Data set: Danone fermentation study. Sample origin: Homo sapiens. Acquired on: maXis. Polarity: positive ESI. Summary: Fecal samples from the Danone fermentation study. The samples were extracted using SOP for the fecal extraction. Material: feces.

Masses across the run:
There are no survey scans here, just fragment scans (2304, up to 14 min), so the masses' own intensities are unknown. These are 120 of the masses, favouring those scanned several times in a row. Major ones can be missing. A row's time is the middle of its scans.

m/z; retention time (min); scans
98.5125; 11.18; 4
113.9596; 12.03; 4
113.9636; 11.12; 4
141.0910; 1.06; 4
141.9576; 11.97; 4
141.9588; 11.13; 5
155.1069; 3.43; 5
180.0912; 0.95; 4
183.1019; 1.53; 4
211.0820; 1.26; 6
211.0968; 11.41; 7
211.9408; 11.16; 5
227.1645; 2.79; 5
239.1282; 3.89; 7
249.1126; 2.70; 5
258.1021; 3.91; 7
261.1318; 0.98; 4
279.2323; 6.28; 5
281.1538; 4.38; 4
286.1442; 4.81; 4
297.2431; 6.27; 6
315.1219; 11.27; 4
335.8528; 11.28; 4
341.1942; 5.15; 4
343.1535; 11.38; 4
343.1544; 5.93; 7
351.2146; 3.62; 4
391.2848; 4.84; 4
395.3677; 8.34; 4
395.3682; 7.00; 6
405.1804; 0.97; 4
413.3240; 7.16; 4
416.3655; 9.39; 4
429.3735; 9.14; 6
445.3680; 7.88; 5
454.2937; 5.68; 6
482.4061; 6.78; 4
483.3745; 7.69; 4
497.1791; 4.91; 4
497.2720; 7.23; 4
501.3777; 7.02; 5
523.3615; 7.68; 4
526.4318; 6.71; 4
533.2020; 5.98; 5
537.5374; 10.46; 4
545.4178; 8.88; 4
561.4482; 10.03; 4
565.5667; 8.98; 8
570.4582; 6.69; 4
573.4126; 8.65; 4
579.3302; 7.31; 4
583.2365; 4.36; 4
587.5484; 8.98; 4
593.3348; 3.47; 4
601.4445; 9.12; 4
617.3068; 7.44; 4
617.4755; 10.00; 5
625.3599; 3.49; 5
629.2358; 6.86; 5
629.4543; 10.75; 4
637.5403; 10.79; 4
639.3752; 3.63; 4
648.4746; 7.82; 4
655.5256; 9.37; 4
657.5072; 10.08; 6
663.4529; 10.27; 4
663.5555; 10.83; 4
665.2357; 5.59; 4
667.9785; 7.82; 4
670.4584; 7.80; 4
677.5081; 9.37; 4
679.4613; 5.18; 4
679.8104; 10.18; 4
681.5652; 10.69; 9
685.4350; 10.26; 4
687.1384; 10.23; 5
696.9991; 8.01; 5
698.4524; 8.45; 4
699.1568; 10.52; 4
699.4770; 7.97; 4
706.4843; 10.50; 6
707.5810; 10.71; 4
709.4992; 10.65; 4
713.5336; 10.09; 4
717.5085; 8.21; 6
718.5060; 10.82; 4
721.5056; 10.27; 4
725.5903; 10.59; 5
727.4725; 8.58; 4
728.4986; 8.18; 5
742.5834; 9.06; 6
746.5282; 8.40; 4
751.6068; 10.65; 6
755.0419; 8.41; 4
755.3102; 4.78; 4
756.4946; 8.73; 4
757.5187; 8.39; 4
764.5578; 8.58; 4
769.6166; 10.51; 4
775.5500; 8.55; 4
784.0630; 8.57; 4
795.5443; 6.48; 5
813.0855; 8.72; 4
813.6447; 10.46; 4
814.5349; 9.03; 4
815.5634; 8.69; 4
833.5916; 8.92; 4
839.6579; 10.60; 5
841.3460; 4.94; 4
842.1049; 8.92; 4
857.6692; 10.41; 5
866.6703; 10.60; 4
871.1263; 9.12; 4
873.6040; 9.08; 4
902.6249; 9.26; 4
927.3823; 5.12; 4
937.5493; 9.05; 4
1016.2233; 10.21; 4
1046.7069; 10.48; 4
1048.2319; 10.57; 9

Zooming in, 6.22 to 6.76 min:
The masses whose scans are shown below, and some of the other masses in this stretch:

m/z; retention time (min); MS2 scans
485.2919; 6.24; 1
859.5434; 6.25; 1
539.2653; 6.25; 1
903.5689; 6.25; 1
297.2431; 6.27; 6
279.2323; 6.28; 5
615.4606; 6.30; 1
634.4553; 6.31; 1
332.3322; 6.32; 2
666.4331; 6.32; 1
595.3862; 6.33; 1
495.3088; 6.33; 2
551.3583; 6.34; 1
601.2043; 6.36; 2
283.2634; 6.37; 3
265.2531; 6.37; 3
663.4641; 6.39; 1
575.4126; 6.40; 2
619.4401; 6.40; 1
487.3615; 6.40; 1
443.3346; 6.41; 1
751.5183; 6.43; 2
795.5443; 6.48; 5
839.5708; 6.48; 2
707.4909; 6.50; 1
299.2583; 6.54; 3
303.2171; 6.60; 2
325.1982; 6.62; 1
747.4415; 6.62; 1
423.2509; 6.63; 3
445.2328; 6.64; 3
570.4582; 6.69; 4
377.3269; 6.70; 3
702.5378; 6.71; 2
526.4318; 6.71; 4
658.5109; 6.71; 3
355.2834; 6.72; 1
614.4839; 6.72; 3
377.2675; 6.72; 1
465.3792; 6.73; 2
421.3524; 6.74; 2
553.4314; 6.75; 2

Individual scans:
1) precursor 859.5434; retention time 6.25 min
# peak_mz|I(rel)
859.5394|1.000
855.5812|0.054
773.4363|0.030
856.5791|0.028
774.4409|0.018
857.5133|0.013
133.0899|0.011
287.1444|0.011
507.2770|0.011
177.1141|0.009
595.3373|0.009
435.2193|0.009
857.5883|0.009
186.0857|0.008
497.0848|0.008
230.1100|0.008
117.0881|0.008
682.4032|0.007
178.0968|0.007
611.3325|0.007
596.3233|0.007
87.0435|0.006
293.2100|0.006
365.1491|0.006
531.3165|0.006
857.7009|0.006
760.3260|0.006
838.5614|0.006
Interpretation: Ion formula probably C43H80NaO15+. This scan alone may not settle the call.

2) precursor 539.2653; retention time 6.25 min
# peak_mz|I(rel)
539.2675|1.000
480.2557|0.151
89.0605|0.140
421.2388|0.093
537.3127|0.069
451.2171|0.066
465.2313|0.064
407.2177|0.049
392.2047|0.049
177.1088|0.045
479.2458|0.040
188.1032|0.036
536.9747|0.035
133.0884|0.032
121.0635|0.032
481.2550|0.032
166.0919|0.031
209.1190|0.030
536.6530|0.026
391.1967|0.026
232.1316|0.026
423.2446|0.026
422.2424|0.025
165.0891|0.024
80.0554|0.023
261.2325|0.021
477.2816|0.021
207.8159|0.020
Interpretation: Mass differences fit C2H4O2 to 479.2458. Small ions: 89.0605 C4H9O2+.

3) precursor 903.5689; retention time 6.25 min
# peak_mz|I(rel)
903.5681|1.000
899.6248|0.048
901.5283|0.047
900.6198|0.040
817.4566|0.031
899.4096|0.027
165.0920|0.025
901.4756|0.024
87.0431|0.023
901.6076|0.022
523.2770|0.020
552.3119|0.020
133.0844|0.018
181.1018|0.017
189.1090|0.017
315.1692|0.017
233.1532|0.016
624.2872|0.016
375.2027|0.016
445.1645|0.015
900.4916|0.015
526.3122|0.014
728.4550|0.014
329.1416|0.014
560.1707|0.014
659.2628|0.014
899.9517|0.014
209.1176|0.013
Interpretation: Ion formula probably C45H84NaO16+. This ion alone may not settle the call.

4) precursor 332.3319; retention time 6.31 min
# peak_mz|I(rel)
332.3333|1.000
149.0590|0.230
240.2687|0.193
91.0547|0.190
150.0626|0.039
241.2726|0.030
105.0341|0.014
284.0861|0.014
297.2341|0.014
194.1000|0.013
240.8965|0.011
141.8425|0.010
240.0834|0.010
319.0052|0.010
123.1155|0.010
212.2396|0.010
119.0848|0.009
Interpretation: Ion formula C23H42N+; adduct and structure open. Class: Benzene and substituted derivatives. This scan alone may not settle the call.
Fragment ions:
332.3333 C23H42N+ precursor
240.2687 C16H34N+ (loss of C7H8)
91.0547 C7H7+

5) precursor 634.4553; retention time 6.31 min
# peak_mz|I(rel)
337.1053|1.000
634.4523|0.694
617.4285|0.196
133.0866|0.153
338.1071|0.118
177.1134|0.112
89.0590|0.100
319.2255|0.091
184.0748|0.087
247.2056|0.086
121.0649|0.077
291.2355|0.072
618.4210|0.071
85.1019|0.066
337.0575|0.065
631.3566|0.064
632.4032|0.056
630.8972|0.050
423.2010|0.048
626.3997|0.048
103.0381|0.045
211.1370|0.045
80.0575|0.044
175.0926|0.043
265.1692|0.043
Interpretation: Ion formula probably C33H64NO10+. This scan alone may not settle the call.

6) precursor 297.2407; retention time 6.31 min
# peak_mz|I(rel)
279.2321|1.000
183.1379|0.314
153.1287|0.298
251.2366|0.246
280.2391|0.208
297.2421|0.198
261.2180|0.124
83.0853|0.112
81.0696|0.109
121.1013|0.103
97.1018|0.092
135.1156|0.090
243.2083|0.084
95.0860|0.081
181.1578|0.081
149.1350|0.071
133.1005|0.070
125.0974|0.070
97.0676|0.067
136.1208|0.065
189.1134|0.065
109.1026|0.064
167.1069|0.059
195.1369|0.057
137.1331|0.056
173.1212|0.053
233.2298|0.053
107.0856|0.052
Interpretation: Likely formula C18H32O3 ([M+H]+, ion C18H33O3+).
Fragment ions:
297.2421 C18H33O3+ precursor
279.2321 C18H31O2+ (loss of H2O)
251.2366 C17H31O+ (loss of CH2O2)
183.1379 C11H19O2+
167.1069 C10H15O2+
153.1287 C10H17O+
137.1331 C10H17+
121.1013 C9H13+
107.0856 C8H11+
97.1018 C7H13+
95.0860 C7H11+
83.0853 C6H11+
81.0696 C6H9+

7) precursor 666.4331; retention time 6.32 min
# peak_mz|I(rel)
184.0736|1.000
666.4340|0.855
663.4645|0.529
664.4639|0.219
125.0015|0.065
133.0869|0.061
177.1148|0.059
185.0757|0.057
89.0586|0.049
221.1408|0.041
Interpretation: Probably PC 25:1;O2, C33H64NO10P, as [M+H]+. This scan alone may not settle the call.
Fragment ions:
666.4340 C33H65NO10P+ precursor
184.0736 C5H15NO4P+
133.0869 C6H13O3+

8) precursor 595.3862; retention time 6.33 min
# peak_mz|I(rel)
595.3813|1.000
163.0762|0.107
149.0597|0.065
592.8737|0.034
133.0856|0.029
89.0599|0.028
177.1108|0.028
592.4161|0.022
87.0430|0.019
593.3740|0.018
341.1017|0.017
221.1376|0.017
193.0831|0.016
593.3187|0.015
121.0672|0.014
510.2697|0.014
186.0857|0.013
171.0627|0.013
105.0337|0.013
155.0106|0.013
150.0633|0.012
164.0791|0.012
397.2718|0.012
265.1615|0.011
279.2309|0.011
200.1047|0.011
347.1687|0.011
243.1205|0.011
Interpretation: Small ions: 89.0599 C4H9O2+.

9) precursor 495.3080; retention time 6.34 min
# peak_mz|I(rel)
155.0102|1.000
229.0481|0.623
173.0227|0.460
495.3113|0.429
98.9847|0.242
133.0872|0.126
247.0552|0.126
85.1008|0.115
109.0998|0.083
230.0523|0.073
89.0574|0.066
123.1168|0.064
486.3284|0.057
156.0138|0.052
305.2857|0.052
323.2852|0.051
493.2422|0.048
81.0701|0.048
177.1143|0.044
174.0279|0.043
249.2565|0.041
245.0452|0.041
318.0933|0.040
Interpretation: Probably LPG O-18:2, C24H47O8P, as [M+H]+.
Fragment ions:
495.3113 C24H48O8P+ precursor
305.2857 C21H37O+
229.0481 C6H14O7P+
155.0102 C3H8O5P+
133.0872 C6H13O3+
123.1168 C9H15+
98.9847 H4O4P+
85.1008 C6H13+
81.0701 C6H9+

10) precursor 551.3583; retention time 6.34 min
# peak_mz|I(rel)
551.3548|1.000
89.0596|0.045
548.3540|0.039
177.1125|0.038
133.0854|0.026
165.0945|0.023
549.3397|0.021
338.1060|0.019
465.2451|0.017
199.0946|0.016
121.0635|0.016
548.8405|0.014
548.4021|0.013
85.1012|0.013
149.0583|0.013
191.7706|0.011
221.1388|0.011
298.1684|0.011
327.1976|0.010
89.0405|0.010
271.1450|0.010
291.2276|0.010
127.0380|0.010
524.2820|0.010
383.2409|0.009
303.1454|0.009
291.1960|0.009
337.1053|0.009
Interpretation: Small ions: 89.0596 C4H9O2+, 85.1012 C6H13+.

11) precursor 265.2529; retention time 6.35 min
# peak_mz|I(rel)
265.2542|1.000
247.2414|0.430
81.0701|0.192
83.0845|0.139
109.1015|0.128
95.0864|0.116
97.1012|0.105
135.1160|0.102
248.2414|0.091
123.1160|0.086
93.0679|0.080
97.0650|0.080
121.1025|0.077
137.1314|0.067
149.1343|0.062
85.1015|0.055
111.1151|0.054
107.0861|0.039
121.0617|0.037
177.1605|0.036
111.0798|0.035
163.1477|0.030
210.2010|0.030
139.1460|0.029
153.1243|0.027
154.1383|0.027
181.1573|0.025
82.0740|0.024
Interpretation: Ion formula C18H33O+; adduct and structure open. Class: Fatty Acyls.
Fragment ions:
265.2542 C18H33O+ precursor
247.2414 C18H31+ (loss of H2O)
163.1477 C12H19+
121.1025 C9H13+
111.0798 C7H11O+
109.1015 C8H13+
107.0861 C8H11+
97.1012 C7H13+
97.0650 C6H9O+
95.0864 C7H11+
85.1015 C6H13+
81.0701 C6H9+

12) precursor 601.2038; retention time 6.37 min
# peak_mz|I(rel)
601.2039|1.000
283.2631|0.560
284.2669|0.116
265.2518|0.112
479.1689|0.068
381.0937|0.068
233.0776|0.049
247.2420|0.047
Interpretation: Ion formula probably C32H34NaO10+. This scan alone may not settle the call.

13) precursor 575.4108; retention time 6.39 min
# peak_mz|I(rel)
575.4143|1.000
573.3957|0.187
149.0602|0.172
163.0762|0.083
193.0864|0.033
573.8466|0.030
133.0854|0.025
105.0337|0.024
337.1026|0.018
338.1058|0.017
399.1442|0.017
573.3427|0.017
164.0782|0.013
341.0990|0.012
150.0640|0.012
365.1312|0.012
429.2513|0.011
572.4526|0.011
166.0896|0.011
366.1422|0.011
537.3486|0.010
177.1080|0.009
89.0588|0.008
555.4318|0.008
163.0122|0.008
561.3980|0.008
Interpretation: Ion formula probably C29H60NaO9+. This ion alone may not settle the call.
Fragment ions:
575.4143 C29H60NaO9+ precursor
561.3980 C28H58NaO9+ (loss of CH2)
193.0864 C11H13O3+
163.0762 C10H11O2+
149.0602 C9H9O2+
133.0854 C6H13O3+
105.0337 C7H5O+

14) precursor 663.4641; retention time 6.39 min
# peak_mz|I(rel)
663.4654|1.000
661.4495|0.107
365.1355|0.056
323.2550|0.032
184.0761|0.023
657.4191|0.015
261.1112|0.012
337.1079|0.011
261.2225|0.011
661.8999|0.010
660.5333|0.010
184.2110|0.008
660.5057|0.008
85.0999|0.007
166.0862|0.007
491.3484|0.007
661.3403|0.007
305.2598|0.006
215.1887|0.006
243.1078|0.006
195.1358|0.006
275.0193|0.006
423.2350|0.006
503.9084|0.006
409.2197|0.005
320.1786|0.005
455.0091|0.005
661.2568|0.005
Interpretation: Ion formula probably C33H68NaO11+. This ion alone may not settle the call.

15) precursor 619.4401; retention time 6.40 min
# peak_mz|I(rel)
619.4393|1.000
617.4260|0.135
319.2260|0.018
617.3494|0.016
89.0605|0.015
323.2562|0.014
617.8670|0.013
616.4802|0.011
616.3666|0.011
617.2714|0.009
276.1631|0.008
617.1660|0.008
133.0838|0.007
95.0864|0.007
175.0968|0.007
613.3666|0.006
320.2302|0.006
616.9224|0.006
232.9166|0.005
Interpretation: Ion formula probably C31H64NaO10+. This ion alone may not settle the call.

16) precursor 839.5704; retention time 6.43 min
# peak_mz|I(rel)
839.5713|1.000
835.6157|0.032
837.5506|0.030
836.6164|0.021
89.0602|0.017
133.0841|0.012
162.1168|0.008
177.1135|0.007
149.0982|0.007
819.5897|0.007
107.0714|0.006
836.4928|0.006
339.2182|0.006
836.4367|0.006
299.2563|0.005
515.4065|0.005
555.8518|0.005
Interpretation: Ion formula probably C41H84NaO15+. This ion alone may not settle the call.

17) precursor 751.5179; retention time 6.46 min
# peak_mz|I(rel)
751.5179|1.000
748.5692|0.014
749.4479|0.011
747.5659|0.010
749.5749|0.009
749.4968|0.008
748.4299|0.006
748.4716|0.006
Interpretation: Ion formula probably C37H76NaO13+. This ion alone may not settle the call.

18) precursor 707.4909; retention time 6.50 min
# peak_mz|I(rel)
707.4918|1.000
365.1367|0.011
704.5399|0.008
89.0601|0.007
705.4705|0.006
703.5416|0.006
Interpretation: Ion formula probably C35H72NaO12+. This ion alone may not settle the call.

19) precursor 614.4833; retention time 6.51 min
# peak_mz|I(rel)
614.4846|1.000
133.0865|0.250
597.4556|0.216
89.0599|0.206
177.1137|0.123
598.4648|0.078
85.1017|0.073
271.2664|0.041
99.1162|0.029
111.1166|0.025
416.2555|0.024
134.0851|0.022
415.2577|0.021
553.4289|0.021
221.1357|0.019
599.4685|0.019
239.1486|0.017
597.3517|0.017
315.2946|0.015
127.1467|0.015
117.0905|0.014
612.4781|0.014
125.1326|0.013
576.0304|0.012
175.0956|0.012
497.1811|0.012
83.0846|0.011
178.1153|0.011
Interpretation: Tentatively CCCCCCCCCCCCCOCCOCCOCCOCCOCCOCCOCCOCCOCCO or a related isomer (C31H64O10, [M+NH4]+). Class: Organooxygen compounds.
Chance of each structure for C31H64O10 [M+NH4]+:
0.37 CCCCCCCCCCCCCOCCOCCOCCOCCOCCOCCOCCOCCOCCO
0.06 CC(C)CCCCCCCCCCOCCOCCOCCOCCOCCOCCOCCOCCOCCO
0.04 CCCCCCCCCCC(C)COCCOCCOCCOCCOCCOCCOCCOCCOCCO
0.53 not listed
Fragment ions:
614.4846 C31H68NO10+ precursor
597.4556 C31H65O10+ (loss of NH3)
239.1486 C10H23O6+
133.0865 C6H13O3+
125.1326 C9H17+
117.0905 C6H13O2+
111.1166 C8H15+
99.1162 C7H15+
89.0599 C4H9O2+
85.1017 C6H13+

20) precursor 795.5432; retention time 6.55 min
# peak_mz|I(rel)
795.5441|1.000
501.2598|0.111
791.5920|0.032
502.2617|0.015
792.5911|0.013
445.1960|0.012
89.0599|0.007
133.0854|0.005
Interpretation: Ion formula probably C39H80NaO14+. This ion alone may not settle the call.

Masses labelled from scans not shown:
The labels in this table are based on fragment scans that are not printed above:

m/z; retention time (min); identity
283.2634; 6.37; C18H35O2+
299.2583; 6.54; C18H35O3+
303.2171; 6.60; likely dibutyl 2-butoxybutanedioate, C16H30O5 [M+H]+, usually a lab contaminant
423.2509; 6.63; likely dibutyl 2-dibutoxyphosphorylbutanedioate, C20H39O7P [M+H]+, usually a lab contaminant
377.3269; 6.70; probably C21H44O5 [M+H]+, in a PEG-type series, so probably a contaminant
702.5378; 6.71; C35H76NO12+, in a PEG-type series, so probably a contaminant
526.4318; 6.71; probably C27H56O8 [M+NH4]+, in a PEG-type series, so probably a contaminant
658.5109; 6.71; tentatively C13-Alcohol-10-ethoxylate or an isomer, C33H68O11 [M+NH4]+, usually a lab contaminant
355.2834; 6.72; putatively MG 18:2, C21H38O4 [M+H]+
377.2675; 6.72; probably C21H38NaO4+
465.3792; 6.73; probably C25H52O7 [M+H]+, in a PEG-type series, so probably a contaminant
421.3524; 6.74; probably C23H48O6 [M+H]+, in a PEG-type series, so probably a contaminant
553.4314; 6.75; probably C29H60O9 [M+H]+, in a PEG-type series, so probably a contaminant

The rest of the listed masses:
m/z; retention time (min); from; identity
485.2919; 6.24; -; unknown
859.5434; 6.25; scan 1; tentatively C43H80NaO15+
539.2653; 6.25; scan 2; unknown
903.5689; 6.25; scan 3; tentatively C45H84NaO16+
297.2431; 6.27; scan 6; probably C18H32O3 [M+H]+
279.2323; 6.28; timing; probably [M+H-H2O]+ of the molecule that gives 297.2431 (C18H32O3)
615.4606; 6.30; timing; probably [2M+Na]+ of the molecule that gives 297.2431 (C18H32O3)
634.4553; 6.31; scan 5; tentatively C33H64NO10+
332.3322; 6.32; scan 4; probably C23H42N+
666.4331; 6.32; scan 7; likely PC 25:1;O2, C33H64NO10P [M+H]+
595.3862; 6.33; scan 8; unknown
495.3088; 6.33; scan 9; likely LPG O-18:2, C24H47O8P [M+H]+
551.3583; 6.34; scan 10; unknown
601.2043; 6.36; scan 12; tentatively C32H34NaO10+
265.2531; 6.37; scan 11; C18H33O+
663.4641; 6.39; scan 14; tentatively C33H68NaO11+
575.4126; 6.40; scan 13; tentatively C29H60NaO9+
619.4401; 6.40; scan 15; tentatively C31H64NaO10+
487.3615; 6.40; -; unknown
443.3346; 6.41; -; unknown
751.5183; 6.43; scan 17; tentatively C37H76NaO13+
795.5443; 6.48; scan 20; tentatively C39H80NaO14+
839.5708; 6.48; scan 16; tentatively C41H84NaO15+
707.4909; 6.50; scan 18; tentatively C35H72NaO12+
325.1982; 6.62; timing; probably [M+Na]+ of the molecule that gives 303.2171 (likely dibutyl 2-butoxybutanedioate), usually a lab contaminant
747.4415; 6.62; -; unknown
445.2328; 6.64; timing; probably [M+Na]+ of the molecule that gives 423.2509 (likely dibutyl 2-dibutoxyphosphorylbutanedioate), usually a lab contaminant
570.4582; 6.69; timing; probably [M+NH4]+ of the molecule that gives 553.4314 (C29H60O9), in a PEG-type series, so probably a contaminant
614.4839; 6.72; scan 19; tentatively CCCCCCCCCCCCCOCCOCCOCCOCCOCCOCCOCCOCCOCCO or an isomer, C31H64O10 [M+NH4]+, usually a lab contaminant

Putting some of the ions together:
- At 6.27 min, 3 masses probably come from one molecule, C18H32O3: 297.2431 [M+H]+, 279.2323 [M+H-H2O]+ and 615.4606 [2M+Na]+.
- At 6.60 min, 2 masses probably come from one molecule, likely dibutyl 2-butoxybutanedioate (C16H30O5), usually a lab contaminant: 303.2171 [M+H]+ and 325.1982 [M+Na]+.
- At 6.63 min, 2 masses probably come from one molecule, likely dibutyl 2-dibutoxyphosphorylbutanedioate (C20H39O7P), usually a lab contaminant: 423.2509 [M+H]+ and 445.2328 [M+Na]+.
- At 6.75 min, 2 masses probably come from one molecule, C29H60O9, in a PEG-type series, so probably a contaminant: 553.4314 [M+H]+ and 570.4582 [M+NH4]+.